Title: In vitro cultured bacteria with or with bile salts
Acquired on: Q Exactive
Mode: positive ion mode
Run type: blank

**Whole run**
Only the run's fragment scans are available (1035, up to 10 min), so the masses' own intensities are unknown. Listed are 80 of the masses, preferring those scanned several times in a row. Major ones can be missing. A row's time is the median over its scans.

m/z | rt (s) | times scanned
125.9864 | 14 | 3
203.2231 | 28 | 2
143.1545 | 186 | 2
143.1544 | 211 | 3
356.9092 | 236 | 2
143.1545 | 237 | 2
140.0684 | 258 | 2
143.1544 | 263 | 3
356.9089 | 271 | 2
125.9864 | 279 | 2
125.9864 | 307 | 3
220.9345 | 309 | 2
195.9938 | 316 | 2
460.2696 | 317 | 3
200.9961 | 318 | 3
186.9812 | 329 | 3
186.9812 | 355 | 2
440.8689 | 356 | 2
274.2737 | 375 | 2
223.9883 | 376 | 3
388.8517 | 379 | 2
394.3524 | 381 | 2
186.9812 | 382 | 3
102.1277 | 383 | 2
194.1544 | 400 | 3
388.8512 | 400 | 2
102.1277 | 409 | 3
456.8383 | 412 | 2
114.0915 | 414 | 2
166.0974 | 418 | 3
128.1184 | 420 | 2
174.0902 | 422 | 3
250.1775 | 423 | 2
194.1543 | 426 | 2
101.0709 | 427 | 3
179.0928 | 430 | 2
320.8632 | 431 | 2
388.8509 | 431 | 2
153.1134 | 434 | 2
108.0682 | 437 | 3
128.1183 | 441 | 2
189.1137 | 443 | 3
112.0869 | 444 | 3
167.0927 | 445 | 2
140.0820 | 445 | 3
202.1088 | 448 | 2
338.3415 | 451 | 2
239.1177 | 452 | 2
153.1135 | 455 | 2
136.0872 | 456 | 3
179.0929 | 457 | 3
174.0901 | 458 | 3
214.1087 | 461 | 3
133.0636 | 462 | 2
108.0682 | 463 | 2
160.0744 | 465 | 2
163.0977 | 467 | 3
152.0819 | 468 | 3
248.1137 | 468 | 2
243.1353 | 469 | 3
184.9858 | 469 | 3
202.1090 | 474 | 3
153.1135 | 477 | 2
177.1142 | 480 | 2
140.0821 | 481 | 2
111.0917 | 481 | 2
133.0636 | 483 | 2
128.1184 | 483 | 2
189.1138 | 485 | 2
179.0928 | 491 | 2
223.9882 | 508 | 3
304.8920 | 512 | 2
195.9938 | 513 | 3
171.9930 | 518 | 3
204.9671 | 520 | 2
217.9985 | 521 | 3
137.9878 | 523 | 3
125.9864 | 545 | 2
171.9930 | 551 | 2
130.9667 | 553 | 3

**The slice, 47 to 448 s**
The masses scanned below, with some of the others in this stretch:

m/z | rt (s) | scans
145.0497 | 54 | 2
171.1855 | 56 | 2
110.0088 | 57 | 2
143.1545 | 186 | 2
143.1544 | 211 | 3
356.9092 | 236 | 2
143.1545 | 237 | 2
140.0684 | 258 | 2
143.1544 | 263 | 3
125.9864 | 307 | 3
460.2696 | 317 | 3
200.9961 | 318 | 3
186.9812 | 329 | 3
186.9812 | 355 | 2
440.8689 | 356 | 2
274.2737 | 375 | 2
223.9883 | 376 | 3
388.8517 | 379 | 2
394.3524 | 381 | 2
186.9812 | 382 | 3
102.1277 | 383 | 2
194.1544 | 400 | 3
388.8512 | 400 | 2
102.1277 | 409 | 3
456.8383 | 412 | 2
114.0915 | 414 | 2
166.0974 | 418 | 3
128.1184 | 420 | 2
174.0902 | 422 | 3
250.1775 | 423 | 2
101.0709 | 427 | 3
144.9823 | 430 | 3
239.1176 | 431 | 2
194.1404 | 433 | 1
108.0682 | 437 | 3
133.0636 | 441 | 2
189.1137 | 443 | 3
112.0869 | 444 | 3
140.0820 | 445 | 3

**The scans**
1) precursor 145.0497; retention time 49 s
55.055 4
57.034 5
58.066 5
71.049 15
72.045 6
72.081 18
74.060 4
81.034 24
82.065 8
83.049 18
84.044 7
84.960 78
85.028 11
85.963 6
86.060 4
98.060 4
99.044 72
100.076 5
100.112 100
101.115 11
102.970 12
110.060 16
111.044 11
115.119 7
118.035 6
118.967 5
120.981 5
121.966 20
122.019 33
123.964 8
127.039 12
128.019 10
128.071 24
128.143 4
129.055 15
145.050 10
Composition C6H9O4+; not identified further. Some main peaks are unassigned, so the spectrum may be mixed.

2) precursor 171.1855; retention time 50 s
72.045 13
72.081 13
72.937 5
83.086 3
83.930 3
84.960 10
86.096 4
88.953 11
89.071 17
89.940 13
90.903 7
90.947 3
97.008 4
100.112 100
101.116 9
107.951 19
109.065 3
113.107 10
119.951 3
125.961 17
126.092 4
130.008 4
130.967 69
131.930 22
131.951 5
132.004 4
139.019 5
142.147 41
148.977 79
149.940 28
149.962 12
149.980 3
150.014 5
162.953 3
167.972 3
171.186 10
C10H23N2+; most likely C10H22N2 as [M+H]+. No structure assigned. Some main peaks are unassigned, so the spectrum may be mixed.

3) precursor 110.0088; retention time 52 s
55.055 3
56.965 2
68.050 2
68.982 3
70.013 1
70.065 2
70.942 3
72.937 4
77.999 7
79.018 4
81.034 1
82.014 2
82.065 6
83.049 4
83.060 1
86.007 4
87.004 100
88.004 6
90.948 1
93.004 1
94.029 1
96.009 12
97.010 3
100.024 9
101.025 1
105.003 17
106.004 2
Reads as magnesium adduct ion (MgC3H4NO2+).

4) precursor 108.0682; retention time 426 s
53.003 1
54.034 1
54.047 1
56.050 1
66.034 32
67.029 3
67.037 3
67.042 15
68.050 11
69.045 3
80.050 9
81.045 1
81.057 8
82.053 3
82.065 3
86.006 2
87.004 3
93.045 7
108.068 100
Neutral losses: HCN to 81.057. Low-mass fragments fit 93.045 C5H5N2+, 80.050 C5H6N+, 69.045 C3H5N2+, 68.050 C4H6N+, 67.029 C3H3N2+, 66.034 C4H4N+. No confident formula. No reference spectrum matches.

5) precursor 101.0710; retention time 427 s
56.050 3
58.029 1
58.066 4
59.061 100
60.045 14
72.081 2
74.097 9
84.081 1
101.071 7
C4H9N2O+; most likely C4H8N2O as [M+H]+. No structure assigned.
Peaks:
59.061 C2H7N2+ (C2H2O lost)
60.045 C2H6NO+ (C2H3N lost)
101.071 C4H9N2O+ precursor
Chance of each structure for C4H8N2O [M+H]+:
N-(1-aminoethenyl)acetamide, C=C(N)NC(C)=O (19%)
N-(methyliminomethyl)acetamide, CN=CNC(C)=O (7%)
not listed (74%)

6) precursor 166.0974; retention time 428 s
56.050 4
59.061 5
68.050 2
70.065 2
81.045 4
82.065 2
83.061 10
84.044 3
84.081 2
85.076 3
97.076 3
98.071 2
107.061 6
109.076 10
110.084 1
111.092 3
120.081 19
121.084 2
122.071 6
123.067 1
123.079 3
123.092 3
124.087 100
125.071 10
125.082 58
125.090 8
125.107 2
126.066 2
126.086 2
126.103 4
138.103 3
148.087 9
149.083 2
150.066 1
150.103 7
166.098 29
C8H12N3O+; most likely C8H11N3O as [M+H]+. No structure assigned.
Peaks:
59.061 C2H7N2+
81.045 C4H5N2+ (C4H7NO lost)
83.061 C4H7N2+ (C4H5NO lost)
107.061 C6H7N2+ (C2H5NO lost)
109.076 C6H9N2+ (C2H3NO lost)
122.071 C6H8N3+ (C2H4O lost)
124.087 C6H10N3+ (C2H2O lost)
125.071 C6H9N2O+ (C2H3N lost)
148.087 C8H10N3+ (H2O lost)
166.098 C8H12N3O+ precursor
Chance of each structure for C8H11N3O [M+H]+:
N-(2,5-dimethylpyrimidin-4-yl)acetamide, CC(=O)Nc1nc(C)ncc1C (in silico) (9%)
CC(=O)Nc1cnc(C)nc1C (in silico) (4%)
CC(=O)Nc1nc(C)cnc1C (in silico) (4%)
not listed (83%)

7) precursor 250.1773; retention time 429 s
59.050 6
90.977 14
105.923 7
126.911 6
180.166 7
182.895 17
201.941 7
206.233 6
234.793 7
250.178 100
Tentative composition C13H25NNaO2+. Another ion of the same compound would help confirm this.

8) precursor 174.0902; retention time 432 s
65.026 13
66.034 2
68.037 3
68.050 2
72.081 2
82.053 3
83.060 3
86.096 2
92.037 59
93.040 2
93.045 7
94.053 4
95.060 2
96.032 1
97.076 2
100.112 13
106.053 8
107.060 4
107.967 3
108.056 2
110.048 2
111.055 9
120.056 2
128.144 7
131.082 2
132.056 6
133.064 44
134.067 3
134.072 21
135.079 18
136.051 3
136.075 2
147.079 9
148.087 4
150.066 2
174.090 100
Neutral losses: HCN to 147.079. Low-mass fragments fit 134.072 C7H8N3+, 132.056 C7H6N3+, 107.060 C6H7N2+, 100.112 C6H14N+. No confident formula. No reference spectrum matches.

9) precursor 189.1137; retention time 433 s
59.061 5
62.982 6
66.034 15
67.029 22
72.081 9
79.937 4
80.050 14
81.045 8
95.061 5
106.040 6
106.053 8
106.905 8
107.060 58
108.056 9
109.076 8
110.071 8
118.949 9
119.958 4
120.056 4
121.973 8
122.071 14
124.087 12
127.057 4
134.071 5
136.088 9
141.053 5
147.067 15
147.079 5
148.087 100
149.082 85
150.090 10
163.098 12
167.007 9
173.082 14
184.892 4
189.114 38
Tentative composition C10H13N4+.
Peaks:
59.061 C2H7N2+
66.034 C4H4N+
67.029 C3H3N2+
72.081 C4H10N+
80.050 C5H6N+
81.045 C4H5N2+
95.061 C5H7N2+ (C5H6N2 lost)
106.040 C5H4N3+ (C5H9N lost)
107.060 C6H7N2+ (C4H6N2 lost)
108.056 C5H6N3+ (C5H7N lost)
109.076 C6H9N2+ (C4H4N2 lost)
110.071 C5H8N3+ (C5H5N lost)
120.056 C6H6N3+ (C4H7N lost)
122.071 C6H8N3+ (C4H5N lost)
124.087 C6H10N3+ (C4H3N lost)
134.071 C7H8N3+ (C3H5N lost)
136.088 C7H10N3+ (C3H3N lost)
147.067 C7H7N4+ (C3H6 lost)
148.087 C8H10N3+ (C2H3N lost)
149.082 C7H9N4+ (C3H4 lost)
163.098 C8H11N4+ (C2H2 lost)
173.082 C9H9N4+ (CH4 lost)
189.114 C10H13N4+ precursor

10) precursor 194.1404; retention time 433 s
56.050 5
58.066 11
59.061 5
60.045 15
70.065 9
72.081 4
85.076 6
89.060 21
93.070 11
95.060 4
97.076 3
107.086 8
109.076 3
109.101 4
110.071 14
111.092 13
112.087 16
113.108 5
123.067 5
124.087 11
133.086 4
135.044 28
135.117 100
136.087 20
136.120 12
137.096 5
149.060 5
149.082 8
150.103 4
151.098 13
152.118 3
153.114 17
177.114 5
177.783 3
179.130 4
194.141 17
Tentative composition C9H16N5+. A better scan would help confirm this.

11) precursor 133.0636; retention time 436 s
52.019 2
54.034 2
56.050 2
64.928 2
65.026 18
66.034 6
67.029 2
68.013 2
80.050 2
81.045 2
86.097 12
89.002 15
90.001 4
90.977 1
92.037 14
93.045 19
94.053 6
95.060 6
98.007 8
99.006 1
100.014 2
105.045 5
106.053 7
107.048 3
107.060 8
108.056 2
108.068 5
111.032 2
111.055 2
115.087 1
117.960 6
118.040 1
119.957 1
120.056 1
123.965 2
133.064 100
Neutral losses: HCN to 106.053. Low-mass fragments fit 120.056 C6H6N3+, 118.040 C6H4N3+, 105.045 C6H5N2+, 93.045 C5H5N2+, 86.097 C5H12N+, 67.029 C3H3N2+, 66.034 C4H4N+. Commonly read as 86.097 (leucine or isoleucine immonium), though other structures fit. No confident formula. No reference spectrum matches.

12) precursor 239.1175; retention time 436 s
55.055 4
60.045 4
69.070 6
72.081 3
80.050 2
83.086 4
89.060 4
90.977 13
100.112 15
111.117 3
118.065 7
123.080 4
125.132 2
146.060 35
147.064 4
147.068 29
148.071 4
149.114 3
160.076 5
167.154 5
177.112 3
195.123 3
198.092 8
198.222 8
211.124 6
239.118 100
C15H15N2O+; most likely C15H14N2O as [M+H]+. No structure assigned. A better scan would help confirm this.
Peaks:
55.055 C4H7+
60.045 C2H6NO+
69.070 C5H9+
80.050 C5H6N+
118.065 C8H8N+
123.080 C8H11O+
146.060 C9H8NO+ (C6H7N lost)
147.068 C9H9NO+•
160.076 C10H10NO+ (C5H5N lost)
198.092 C13H12NO+ (C2H3N lost)
211.124 C14H15N2+ (CO lost)
239.118 C15H15N2O+ precursor

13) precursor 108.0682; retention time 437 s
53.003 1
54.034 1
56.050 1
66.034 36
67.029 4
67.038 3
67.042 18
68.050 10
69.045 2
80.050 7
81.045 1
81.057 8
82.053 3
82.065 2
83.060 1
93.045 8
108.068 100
Neutral losses: HCN to 81.057. Low-mass fragments fit 93.045 C5H5N2+, 80.050 C5H6N+, 69.045 C3H5N2+, 68.050 C4H6N+, 67.029 C3H3N2+, 66.034 C4H4N+. No confident formula. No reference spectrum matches.

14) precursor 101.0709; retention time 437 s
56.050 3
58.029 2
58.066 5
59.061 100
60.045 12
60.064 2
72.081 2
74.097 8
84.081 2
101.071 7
C4H9N2O+; most likely C4H8N2O as [M+H]+. No structure assigned.
Peaks:
58.066 C3H8N+ (HNCO lost)
59.061 C2H7N2+ (C2H2O lost)
60.045 C2H6NO+ (C2H3N lost)
101.071 C4H9N2O+ precursor

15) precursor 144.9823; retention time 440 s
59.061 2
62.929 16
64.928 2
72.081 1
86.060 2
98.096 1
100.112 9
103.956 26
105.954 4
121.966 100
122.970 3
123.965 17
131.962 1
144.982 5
Reads as inorganic or metal-containing ion.

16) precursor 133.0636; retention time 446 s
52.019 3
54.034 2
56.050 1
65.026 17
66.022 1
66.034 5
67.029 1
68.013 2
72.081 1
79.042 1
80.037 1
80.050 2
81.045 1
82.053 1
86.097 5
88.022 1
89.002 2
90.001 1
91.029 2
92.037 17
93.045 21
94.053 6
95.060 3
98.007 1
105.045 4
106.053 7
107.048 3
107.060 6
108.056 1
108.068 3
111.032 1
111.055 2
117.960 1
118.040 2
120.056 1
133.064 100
Neutral losses: HCN to 106.053. Low-mass fragments fit 118.040 C6H4N3+, 105.045 C6H5N2+, 93.045 C5H5N2+, 91.029 C5H3N2+, 86.097 C5H12N+, 66.034 C4H4N+. Commonly read as 86.097 (leucine or isoleucine immonium), though other structures fit. No confident formula. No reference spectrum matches.

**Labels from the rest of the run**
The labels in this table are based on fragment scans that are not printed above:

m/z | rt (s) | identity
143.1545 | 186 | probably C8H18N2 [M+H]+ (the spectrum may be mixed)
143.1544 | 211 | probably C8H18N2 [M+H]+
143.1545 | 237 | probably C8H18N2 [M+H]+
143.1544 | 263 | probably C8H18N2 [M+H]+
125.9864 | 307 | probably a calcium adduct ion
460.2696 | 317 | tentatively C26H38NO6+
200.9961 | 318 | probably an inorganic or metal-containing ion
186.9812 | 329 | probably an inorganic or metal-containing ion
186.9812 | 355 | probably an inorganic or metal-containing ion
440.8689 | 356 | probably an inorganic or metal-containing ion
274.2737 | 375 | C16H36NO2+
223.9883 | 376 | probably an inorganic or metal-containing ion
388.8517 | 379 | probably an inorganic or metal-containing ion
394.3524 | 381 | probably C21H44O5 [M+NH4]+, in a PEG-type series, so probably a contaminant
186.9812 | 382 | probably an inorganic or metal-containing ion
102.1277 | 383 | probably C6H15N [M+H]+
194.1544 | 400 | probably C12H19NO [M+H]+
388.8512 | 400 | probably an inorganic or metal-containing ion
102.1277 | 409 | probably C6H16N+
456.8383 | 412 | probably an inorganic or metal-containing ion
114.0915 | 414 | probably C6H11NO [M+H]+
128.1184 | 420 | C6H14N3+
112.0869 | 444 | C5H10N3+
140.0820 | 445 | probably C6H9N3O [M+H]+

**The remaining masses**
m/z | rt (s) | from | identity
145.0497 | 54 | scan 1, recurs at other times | probably C6H9O4+ (the spectrum may be mixed) (perhaps background, or a peak's tail)
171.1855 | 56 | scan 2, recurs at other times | probably C10H22N2 [M+H]+ (the spectrum may be mixed) (perhaps background, or a peak's tail)
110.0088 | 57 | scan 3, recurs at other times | probably a magnesium adduct ion (perhaps background, or a peak's tail)
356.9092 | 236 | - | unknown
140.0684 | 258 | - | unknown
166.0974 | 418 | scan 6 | probably C8H11N3O [M+H]+
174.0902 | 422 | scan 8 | unknown
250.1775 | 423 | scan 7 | tentatively C13H25NNaO2+
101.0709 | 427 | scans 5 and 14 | probably C4H8N2O [M+H]+
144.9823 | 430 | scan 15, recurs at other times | probably an inorganic or metal-containing ion (perhaps background, or a peak's tail)
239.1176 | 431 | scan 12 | probably C15H14N2O [M+H]+
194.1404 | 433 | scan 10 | tentatively C9H16N5+
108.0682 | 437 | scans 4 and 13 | unknown
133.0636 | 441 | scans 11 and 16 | unknown
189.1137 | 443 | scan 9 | tentatively C10H13N4+